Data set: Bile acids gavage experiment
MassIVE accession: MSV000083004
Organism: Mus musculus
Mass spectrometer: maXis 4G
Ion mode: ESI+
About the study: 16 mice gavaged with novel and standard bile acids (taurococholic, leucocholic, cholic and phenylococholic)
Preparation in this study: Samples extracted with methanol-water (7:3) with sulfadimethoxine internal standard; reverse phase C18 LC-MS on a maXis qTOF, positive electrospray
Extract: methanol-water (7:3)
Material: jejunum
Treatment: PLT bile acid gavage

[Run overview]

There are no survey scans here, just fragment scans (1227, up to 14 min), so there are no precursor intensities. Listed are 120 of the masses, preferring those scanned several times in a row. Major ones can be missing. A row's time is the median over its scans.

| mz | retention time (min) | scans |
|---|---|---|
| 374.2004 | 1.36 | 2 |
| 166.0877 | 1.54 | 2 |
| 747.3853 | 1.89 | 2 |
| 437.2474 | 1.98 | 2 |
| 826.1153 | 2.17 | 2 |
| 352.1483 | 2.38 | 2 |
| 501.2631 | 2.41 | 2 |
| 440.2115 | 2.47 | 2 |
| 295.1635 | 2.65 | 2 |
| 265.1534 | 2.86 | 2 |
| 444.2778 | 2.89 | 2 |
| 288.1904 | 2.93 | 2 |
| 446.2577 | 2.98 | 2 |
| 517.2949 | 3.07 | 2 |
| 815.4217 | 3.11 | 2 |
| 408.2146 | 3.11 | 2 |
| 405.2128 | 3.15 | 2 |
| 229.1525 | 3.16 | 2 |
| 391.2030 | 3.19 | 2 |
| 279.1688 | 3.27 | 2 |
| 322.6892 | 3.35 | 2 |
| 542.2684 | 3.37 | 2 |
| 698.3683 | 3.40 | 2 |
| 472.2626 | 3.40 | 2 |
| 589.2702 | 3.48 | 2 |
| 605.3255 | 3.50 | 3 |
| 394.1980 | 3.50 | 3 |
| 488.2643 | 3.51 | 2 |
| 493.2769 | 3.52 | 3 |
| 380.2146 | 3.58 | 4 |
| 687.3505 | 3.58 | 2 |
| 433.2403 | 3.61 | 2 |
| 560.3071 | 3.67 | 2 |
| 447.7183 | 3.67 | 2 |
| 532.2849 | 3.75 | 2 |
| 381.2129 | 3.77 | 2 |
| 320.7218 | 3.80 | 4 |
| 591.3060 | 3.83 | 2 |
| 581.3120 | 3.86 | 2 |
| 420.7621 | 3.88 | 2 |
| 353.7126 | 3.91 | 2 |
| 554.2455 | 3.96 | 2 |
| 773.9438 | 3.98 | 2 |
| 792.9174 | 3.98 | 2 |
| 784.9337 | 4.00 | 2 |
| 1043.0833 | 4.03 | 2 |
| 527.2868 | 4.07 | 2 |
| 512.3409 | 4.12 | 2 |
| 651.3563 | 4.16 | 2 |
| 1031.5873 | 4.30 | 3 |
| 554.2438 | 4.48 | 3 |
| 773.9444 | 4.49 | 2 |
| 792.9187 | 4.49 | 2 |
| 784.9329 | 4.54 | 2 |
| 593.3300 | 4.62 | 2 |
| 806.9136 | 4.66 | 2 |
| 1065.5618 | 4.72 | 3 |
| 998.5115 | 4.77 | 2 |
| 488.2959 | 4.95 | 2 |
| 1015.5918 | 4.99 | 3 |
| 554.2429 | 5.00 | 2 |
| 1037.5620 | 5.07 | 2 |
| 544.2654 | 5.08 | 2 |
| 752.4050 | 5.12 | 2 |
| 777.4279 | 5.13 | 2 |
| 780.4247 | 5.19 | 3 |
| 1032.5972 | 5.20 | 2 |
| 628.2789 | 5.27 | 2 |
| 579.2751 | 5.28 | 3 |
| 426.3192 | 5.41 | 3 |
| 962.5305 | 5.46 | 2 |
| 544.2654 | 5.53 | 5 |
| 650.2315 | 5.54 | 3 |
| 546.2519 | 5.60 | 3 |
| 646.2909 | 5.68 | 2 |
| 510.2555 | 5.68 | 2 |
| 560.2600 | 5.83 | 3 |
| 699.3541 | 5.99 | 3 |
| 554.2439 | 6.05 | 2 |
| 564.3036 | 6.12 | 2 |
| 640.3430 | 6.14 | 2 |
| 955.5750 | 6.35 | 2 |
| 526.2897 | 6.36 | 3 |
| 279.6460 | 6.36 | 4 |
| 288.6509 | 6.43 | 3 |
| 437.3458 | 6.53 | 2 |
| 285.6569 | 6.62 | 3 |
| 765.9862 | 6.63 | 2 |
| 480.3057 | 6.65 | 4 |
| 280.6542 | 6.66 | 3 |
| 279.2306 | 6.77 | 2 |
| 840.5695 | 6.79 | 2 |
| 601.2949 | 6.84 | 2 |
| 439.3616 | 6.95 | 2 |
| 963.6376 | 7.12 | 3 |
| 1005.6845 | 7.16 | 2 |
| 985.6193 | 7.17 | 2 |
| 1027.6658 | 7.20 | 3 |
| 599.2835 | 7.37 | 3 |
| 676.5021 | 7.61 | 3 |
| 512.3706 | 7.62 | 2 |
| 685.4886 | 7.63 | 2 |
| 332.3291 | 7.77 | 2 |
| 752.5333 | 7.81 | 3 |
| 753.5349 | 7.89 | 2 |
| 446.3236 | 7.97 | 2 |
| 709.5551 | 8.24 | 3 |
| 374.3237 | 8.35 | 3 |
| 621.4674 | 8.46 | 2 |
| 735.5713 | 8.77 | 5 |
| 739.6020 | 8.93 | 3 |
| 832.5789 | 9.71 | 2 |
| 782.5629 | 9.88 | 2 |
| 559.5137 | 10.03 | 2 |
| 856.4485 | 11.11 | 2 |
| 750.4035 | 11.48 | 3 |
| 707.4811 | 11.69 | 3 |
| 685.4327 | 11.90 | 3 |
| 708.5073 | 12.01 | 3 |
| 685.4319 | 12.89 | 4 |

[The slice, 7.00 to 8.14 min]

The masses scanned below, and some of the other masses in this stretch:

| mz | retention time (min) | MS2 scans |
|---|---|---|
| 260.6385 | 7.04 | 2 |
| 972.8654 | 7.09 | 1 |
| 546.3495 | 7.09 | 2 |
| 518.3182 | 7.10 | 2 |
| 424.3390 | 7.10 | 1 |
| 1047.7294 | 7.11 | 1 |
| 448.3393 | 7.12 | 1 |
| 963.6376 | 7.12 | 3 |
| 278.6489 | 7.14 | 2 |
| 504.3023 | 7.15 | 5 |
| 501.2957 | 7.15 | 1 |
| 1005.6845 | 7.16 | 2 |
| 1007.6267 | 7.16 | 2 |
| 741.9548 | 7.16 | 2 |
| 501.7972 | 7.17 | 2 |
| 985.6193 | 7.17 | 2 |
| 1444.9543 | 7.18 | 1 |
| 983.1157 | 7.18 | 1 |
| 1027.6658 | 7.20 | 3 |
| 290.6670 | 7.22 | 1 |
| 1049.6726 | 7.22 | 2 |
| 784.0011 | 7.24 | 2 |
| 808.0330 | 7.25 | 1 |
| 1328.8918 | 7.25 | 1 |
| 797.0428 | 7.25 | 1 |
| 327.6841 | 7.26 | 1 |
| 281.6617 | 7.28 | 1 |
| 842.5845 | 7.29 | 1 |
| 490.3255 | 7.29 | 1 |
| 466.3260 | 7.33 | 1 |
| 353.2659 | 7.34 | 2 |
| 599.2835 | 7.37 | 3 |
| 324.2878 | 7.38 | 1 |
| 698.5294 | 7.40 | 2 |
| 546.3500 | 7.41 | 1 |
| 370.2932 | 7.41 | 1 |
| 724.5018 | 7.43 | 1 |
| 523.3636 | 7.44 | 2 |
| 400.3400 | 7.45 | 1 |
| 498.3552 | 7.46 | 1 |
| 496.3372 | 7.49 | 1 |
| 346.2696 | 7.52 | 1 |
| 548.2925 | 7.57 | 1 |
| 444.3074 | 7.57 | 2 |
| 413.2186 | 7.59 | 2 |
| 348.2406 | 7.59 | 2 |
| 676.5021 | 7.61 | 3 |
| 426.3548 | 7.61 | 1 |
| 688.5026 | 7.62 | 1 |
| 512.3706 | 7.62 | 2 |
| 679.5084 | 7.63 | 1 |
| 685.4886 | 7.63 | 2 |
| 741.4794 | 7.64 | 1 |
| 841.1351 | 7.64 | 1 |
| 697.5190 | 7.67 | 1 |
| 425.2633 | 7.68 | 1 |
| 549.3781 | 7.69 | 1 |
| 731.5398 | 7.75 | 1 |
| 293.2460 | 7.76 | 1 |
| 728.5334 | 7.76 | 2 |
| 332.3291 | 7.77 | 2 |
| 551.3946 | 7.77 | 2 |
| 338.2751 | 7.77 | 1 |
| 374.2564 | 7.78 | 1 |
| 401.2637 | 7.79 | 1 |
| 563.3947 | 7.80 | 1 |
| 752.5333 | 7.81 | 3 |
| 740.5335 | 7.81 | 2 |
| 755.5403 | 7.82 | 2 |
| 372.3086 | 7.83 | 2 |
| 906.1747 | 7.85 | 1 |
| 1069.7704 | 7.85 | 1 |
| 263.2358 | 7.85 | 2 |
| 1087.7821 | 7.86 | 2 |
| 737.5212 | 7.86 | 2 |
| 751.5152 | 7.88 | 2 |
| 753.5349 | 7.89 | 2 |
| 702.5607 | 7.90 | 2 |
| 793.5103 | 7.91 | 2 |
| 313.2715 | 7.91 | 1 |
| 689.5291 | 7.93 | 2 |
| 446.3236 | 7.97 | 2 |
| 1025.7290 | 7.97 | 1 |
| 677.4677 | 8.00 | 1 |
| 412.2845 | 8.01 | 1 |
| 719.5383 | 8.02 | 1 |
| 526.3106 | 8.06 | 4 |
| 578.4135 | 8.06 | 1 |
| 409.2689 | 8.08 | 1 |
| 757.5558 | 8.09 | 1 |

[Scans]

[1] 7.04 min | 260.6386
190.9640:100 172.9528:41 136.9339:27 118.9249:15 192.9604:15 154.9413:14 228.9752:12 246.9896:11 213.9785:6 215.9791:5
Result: Reads as inorganic or metal-containing ion.

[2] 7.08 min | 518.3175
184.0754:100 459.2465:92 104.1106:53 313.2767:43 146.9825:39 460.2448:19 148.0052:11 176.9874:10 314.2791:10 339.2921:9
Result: Ion formula C24H50NNaO7P+; adduct and structure open.
Assigned peaks:
460.2448 C20H40NNaO7P+
339.2921 C21H39O3+
184.0754 C12H10NO+
146.9825 C2H5NaO4P+

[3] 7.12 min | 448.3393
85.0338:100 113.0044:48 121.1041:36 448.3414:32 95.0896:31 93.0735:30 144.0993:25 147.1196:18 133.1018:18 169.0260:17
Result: Ion formula C27H46NO4+; adduct and structure open. Some main peaks are unassigned, so the spectrum may be mixed.

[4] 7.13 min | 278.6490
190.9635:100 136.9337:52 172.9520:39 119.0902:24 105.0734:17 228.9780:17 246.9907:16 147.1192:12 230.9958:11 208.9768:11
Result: Reads as inorganic or metal-containing ion. A better scan would help confirm this.

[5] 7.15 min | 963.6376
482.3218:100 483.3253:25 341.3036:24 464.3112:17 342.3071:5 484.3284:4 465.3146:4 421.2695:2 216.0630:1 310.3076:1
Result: Ion formula C46H97N2O14P2+; adduct and structure open.

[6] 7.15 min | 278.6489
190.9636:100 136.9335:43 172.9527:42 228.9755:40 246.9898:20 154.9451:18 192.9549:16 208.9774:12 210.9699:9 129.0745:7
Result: Reads as inorganic or metal-containing ion.

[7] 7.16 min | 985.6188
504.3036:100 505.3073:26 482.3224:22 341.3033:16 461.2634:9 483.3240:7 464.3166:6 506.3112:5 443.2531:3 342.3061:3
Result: Tentative composition C46H96N2NaO14P2+.

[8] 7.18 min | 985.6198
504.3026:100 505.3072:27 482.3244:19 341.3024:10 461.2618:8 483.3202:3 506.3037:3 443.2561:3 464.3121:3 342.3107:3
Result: Tentative composition C46H96N2NaO14P2+.

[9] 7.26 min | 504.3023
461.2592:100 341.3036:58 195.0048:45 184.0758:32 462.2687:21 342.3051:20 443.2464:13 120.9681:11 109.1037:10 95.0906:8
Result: Ion formula C23H48NNaO7P+; adduct and structure open. A better scan would help confirm this.

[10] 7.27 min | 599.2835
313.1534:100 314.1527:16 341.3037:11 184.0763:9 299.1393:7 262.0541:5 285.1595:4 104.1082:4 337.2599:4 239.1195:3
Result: Ion C34H39N4O6+, likely [M+H]+ of C34H38N4O6; structure open.
Assigned peaks:
299.1393 C17H19N2O3+
285.1595 C17H21N2O2+
184.0763 C12H10NO+
Possible structures for C34H38N4O6 [M+H]+ (probability):
C=CC1=C(C)C(=Cc2[nH]c(Cc3[nH]c(C=C4NC(=O)C(C)=C4C=C)c(C)c3CCC(=O)O)c(CCC(=O)OC)c2C)NC1=O: 21%
C=CC1=C(C)C(=Cc2[nH]c(Cc3[nH]c(C=C4NC(=O)C(C)=C4C=C)c(C)c3CCC(=O)OC)c(CCC(=O)O)c2C)NC1=O: 7%
C=CC1=C(C)C(=O)NC1=Cc1[nH]c(Cc2[nH]c(C=C3NC(=O)C(C)=C3C=C)c(C)c2CCC(=O)OC)c(CCC(=O)O)c1C: 7%
COc1cc(-c2ccc(N(C)CCN(C)c3ccc(-c4cc(OC)c(C(C)=O)c(OC)c4)nc3)cn2)cc(OC)c1C(C)=O: 6%
C=CC1=C(C)C(=Cc2[nH]c(Cc3[nH]c(C=C4NC(=O)C(C=C)=C4C)c(C)c3CCC(=O)OC)c(CCC(=O)O)c2C)NC1=O: 4%
something else: 55%

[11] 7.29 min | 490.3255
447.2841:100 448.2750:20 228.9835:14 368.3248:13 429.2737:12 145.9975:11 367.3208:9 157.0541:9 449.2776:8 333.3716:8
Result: Tentative composition C23H50NNaO6P+.
Assigned peaks:
447.2841 C21H45NaO6P+
429.2737 C21H43NaO5P+
367.3208 C21H44NaO3+
145.9975 C2H6NNaO3P+

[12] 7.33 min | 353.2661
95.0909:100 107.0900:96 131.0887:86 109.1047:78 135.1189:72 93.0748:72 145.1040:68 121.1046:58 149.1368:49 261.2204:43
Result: Tentative composition C21H37O4+. This ion alone may not settle the call. Some main peaks are unassigned, so the spectrum may be mixed.

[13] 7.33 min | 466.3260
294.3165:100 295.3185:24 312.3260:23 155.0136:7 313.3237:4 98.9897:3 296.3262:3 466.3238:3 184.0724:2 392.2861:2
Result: Ion C23H49NO6P+, likely [M+H]+ of C23H48NO6P; structure open.
Assigned peaks:
312.3260 C20H42NO+
294.3165 C20H40N+
Possible structures for C23H48NO6P [M+H]+ (probability):
CCCCCCCCC=CCCCCCCCCNCCOP(=O)(O)OCC(O)CO (in silico): 9%
something else: 91%

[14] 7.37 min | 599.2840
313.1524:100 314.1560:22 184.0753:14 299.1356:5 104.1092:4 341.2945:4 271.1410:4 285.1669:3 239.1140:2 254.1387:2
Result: Ion C34H39N4O6+, likely [M+H]+ of C34H38N4O6; structure open.
Assigned peaks:
313.1524 C13H21N4O5+
299.1356 C12H19N4O5+
184.0753 C12H10NO+
Possible structures for C34H38N4O6 [M+H]+ (probability):
C=CC1=C(C)C(=Cc2[nH]c(Cc3[nH]c(C=C4NC(=O)C(C)=C4C=C)c(C)c3CCC(=O)O)c(CCC(=O)OC)c2C)NC1=O: 21%
C=CC1=C(C)C(=Cc2[nH]c(Cc3[nH]c(C=C4NC(=O)C(C)=C4C=C)c(C)c3CCC(=O)OC)c(CCC(=O)O)c2C)NC1=O: 7%
C=CC1=C(C)C(=O)NC1=Cc1[nH]c(Cc2[nH]c(C=C3NC(=O)C(C)=C3C=C)c(C)c2CCC(=O)OC)c(CCC(=O)O)c1C: 7%
COc1cc(-c2ccc(N(C)CCN(C)c3ccc(-c4cc(OC)c(C(C)=O)c(OC)c4)nc3)cn2)cc(OC)c1C(C)=O: 6%
C=CC1=C(C)C(=Cc2[nH]c(Cc3[nH]c(C=C4NC(=O)C(C=C)=C4C)c(C)c3CCC(=O)OC)c(CCC(=O)O)c2C)NC1=O: 4%
something else: 55%

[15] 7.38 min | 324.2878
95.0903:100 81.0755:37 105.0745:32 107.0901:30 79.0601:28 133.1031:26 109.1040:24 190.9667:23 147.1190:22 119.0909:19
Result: Ion formula C20H38NO2+; adduct and structure open. Some main peaks are unassigned, so the spectrum may be mixed.

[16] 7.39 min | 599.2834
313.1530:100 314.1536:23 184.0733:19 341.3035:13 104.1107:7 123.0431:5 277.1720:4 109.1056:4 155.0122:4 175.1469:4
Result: Ion C34H39N4O6+, likely [M+H]+ of C34H38N4O6; structure open. Class: Tetrapyrroles and derivatives. A better scan would help confirm this.
Assigned peaks:
277.1720 C19H21N2+
Possible structures for C34H38N4O6 [M+H]+ (probability):
C=CC1=C(C)C(=Cc2[nH]c(Cc3[nH]c(C=C4NC(=O)C(C)=C4C=C)c(C)c3CCC(=O)O)c(CCC(=O)OC)c2C)NC1=O: 17%
C=CC1=C(C)C(=Cc2[nH]c(Cc3[nH]c(C=C4NC(=O)C(C)=C4C=C)c(C)c3CCC(=O)OC)c(CCC(=O)O)c2C)NC1=O: 6%
C=CC1=C(C)C(=O)NC1=Cc1[nH]c(Cc2[nH]c(C=C3NC(=O)C(C)=C3C=C)c(C)c2CCC(=O)OC)c(CCC(=O)O)c1C: 5%
COc1cc(-c2ccc(N(C)CCN(C)c3ccc(-c4cc(OC)c(C(C)=O)c(OC)c4)nc3)cn2)cc(OC)c1C(C)=O: 5%
C=CC1=C(C)C(=Cc2[nH]c(Cc3[nH]c(C=C4NC(=O)C(C=C)=C4C)c(C)c3CCC(=O)OC)c(CCC(=O)O)c2C)NC1=O: 4%
something else: 63%

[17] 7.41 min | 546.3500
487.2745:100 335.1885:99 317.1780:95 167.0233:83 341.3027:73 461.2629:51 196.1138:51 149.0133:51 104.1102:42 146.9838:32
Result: Tentative composition C26H54NNaO7P+.
Assigned peaks:
461.2629 C21H43NaO7P+
196.1138 C14H14N+
146.9838 C4H4O4P+

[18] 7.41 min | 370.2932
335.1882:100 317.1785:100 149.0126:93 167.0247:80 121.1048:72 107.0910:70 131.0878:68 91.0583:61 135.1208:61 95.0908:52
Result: Ion formula C21H40NO4+; adduct and structure open. Some main peaks are unassigned, so the spectrum may be mixed.

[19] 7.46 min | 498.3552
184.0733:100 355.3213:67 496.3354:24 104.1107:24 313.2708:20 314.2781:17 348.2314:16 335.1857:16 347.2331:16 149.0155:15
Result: No annotation.

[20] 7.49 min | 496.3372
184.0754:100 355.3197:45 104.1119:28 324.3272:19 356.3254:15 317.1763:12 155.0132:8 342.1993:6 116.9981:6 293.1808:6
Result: Ion formula C24H51NO7P+; adduct and structure open. Class: Glycerophospholipids.
Assigned peaks:
355.3197 C22H43O3+
324.3272 C21H42NO+
184.0754 C12H10NO+

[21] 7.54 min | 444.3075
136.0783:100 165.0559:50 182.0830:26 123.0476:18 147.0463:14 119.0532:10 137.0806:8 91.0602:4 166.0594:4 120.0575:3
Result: Tentative composition C27H42NO4+. This spectrum alone may not be enough to confirm it. Some main peaks are unassigned, so the spectrum may be mixed.

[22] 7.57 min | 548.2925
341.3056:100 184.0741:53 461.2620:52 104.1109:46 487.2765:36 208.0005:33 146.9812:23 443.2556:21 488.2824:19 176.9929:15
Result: A weak lead: LPS 18:0, C24H48NO9P, [M+Na]+.
Assigned peaks:
341.3056 C21H41O3+
176.9929 C3H7NaO5P+
146.9812 C2H5NaO4P+

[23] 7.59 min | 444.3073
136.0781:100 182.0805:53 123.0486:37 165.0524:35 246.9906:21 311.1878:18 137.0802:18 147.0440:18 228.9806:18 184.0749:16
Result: Tentative composition C27H42NO4+. A better scan would help confirm this. Some main peaks are unassigned, so the spectrum may be mixed.

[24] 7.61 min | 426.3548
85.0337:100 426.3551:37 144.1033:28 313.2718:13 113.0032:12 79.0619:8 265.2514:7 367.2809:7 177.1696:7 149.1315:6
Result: Ion formula C25H48NO4+; adduct and structure open. Some main peaks are unassigned, so the spectrum may be mixed.

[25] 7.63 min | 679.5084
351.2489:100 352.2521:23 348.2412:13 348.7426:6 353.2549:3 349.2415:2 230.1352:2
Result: Tentative composition C38H72NaO8+. This ion alone may not settle the call.

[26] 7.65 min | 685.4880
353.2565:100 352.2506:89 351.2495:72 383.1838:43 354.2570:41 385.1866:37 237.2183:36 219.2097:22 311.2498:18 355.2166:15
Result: Not annotated.

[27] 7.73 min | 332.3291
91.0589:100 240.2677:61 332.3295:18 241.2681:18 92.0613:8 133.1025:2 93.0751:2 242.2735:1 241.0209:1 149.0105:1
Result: [M]+ of C23H42N: Benzyl-dimethyl-tetradecylammonium, CCCCCCCCCCCCCC[N+](C)(C)Cc1ccccc1, or an isomer much like it. Some main peaks are unassigned, so the spectrum may be mixed.

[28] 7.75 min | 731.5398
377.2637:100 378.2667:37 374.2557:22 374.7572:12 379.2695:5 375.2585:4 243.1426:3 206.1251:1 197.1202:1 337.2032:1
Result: Tentative composition C42H76NaO8+. A better scan would help confirm this.

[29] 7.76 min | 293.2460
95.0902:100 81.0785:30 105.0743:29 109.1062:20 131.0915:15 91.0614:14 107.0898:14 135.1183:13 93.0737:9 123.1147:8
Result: Ion C19H33O2+, likely [M+H]+ of C19H32O2; structure open. Some main peaks are unassigned, so the spectrum may be mixed.

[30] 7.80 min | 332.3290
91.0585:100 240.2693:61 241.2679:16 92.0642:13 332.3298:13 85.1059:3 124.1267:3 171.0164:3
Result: Ion formula C23H42N+; adduct and structure open. A better scan would help confirm this. Some main peaks are unassigned, so the spectrum may be mixed.

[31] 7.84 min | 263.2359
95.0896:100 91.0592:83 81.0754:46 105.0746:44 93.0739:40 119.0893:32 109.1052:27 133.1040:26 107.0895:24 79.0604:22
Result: Tentative composition C18H31O+. Some main peaks are unassigned, so the spectrum may be mixed.

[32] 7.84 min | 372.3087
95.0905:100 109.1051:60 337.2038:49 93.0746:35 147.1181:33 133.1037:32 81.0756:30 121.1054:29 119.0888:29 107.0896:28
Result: Ion formula C21H42NO4+; adduct and structure open. Some main peaks are unassigned, so the spectrum may be mixed.

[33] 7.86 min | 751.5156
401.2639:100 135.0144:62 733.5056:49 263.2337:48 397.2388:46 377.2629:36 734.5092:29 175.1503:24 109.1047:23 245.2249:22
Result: No confident match or formula.

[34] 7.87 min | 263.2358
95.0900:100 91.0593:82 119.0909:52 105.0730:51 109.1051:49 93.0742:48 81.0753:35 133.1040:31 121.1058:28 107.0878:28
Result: Ion formula C18H31O+; adduct and structure open. A better scan would help confirm this. Some main peaks are unassigned, so the spectrum may be mixed.

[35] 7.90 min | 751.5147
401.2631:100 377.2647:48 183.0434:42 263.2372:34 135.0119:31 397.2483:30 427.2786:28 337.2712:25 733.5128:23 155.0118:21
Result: Neutral losses: H2O to 733.5128.

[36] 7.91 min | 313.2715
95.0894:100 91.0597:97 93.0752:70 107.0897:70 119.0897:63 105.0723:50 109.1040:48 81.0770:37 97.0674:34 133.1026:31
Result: Tentative composition C19H37O3+. Some main peaks are unassigned, so the spectrum may be mixed.

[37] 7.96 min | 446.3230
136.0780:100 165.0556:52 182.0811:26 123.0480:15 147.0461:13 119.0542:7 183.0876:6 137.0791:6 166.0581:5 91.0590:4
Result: Ion formula C27H44NO4+; adduct and structure open. A better scan would help confirm this. Some main peaks are unassigned, so the spectrum may be mixed.

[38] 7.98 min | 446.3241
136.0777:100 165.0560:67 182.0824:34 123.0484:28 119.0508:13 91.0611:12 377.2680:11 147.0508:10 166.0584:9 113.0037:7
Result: Ion formula C27H44NO4+; adduct and structure open. A better scan would help confirm this. Some main peaks are unassigned, so the spectrum may be mixed.

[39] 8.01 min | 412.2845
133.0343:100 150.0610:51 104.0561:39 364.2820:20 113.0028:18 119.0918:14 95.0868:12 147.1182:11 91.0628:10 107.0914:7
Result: Tentative composition C23H42NO3S+. Some main peaks are unassigned, so the spectrum may be mixed.

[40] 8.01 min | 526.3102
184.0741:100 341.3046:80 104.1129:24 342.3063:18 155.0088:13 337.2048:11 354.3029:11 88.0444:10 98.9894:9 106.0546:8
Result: A weak lead: LPS 18:0, C24H48NO9P, [M+H]+.
Assigned peaks:
354.3029 C21H40NO3+
341.3046 C21H41O3+
184.0741 C5H15NO4P+

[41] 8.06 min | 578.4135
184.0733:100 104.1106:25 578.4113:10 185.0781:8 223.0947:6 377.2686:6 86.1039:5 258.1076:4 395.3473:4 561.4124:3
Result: Probably LPC 22:1, C30H60NO7P, as [M+H]+. A better scan would help confirm this.
Assigned peaks:
184.0733 C5H15NO4P+

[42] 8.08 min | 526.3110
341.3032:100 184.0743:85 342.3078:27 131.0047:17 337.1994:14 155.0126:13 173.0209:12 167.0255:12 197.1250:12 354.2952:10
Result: Tentative composition C24H49NO9P+.

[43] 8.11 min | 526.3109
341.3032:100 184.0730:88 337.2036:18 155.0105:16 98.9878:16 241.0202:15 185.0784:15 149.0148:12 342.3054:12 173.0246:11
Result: Tentative composition C24H49NO9P+. Class: Glycerophospholipids.
Assigned peaks:
184.0730 C5H15NO4P+
155.0105 C3H8O5P+

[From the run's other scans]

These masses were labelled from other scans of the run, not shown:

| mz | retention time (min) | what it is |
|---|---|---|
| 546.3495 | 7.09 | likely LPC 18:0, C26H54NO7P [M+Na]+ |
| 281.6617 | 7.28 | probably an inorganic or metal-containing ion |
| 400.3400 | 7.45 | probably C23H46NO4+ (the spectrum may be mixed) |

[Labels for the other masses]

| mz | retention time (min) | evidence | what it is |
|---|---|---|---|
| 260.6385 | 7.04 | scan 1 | probably an inorganic or metal-containing ion |
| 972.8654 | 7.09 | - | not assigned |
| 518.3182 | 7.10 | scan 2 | C24H50NNaO7P+ |
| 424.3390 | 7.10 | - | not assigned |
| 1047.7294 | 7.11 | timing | probably [2M+H]+ of the molecule that gives 546.3495 (likely LPC 18:0) |
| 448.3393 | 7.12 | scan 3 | probably C27H46NO4+ (the spectrum may be mixed) |
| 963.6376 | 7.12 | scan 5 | C46H97N2O14P2+ |
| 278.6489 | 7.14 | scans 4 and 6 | probably an inorganic or metal-containing ion |
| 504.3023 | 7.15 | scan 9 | probably C23H48NNaO7P+ |
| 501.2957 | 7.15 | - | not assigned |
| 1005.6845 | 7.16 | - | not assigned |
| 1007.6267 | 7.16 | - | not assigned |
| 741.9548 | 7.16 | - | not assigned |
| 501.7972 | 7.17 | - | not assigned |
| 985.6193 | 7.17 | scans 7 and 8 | tentatively C46H96N2NaO14P2+ |
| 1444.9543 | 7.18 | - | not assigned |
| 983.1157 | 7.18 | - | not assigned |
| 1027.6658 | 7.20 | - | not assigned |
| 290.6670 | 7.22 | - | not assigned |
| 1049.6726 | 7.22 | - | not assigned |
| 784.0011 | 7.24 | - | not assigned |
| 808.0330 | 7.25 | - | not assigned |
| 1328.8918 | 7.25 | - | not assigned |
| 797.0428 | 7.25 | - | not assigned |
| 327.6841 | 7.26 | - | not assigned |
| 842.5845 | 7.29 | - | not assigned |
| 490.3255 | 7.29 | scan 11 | tentatively C23H50NNaO6P+ |
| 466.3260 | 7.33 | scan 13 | probably C23H48NO6P [M+H]+ |
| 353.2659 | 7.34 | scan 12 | tentatively C21H37O4+ (the spectrum may be mixed) |
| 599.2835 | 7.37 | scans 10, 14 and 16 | probably C34H38N4O6 [M+H]+ |
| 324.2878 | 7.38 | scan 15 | probably C20H38NO2+ (the spectrum may be mixed) |
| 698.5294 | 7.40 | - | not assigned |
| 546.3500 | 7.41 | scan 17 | tentatively C26H54NNaO7P+ |
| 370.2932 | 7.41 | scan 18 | probably C21H40NO4+ (the spectrum may be mixed) |
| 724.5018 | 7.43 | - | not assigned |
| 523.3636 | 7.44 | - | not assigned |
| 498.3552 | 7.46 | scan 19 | not assigned |
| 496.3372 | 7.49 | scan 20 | C24H51NO7P+ |
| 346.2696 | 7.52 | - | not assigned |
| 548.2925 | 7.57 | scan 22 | tentatively LPS 18:0, C24H48NO9P [M+Na]+ |
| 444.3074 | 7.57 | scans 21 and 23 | tentatively C27H42NO4+ (the spectrum may be mixed) |
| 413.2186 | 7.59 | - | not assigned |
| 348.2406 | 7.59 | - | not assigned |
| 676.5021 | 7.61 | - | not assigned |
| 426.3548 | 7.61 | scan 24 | probably C25H48NO4+ (the spectrum may be mixed) |
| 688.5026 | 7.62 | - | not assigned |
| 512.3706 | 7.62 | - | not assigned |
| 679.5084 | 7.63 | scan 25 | tentatively C38H72NaO8+ |
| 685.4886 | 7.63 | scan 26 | not assigned |
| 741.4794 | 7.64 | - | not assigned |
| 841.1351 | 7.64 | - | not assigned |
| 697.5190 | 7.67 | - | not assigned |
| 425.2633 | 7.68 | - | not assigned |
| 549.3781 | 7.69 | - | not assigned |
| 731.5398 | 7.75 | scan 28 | tentatively C42H76NaO8+ |
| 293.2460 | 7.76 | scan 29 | probably C19H32O2 [M+H]+ (the spectrum may be mixed) |
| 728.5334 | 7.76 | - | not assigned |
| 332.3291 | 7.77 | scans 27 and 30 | likely Benzyl-dimethyl-tetradecylammonium or an isomer, C23H42N [M]+ (the spectrum may be mixed), usually a lab contaminant |
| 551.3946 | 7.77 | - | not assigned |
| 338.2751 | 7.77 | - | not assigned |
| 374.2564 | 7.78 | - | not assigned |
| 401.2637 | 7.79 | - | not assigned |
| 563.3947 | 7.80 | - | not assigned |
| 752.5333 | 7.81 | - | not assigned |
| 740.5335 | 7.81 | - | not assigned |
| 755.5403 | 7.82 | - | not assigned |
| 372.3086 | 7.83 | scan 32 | probably C21H42NO4+ (the spectrum may be mixed) |
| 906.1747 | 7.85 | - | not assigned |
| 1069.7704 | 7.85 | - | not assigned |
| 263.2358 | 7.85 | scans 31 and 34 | tentatively C18H31O+ (the spectrum may be mixed) |
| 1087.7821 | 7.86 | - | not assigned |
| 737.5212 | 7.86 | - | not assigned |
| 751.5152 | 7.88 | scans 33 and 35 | not assigned |
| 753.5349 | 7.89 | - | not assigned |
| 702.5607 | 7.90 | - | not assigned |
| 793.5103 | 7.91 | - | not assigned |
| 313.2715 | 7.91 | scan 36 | tentatively C19H37O3+ (the spectrum may be mixed) |
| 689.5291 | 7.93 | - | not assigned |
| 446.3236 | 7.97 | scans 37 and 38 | probably C27H44NO4+ (the spectrum may be mixed) |
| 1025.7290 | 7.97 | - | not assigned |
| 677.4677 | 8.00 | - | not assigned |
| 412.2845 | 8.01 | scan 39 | tentatively C23H42NO3S+ (the spectrum may be mixed) |
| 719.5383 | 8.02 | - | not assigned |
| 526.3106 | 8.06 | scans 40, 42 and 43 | tentatively LPS 18:0, C24H48NO9P [M+H]+ |
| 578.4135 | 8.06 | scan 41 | likely LPC 22:1, C30H60NO7P [M+H]+ |
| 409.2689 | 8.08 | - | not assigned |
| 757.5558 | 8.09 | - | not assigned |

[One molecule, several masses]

- At 7.09 min, 2 masses probably come from one molecule, likely LPC 18:0 (C26H54NO7P): 546.3495 [M+Na]+ and 1047.7294 [2M+H]+.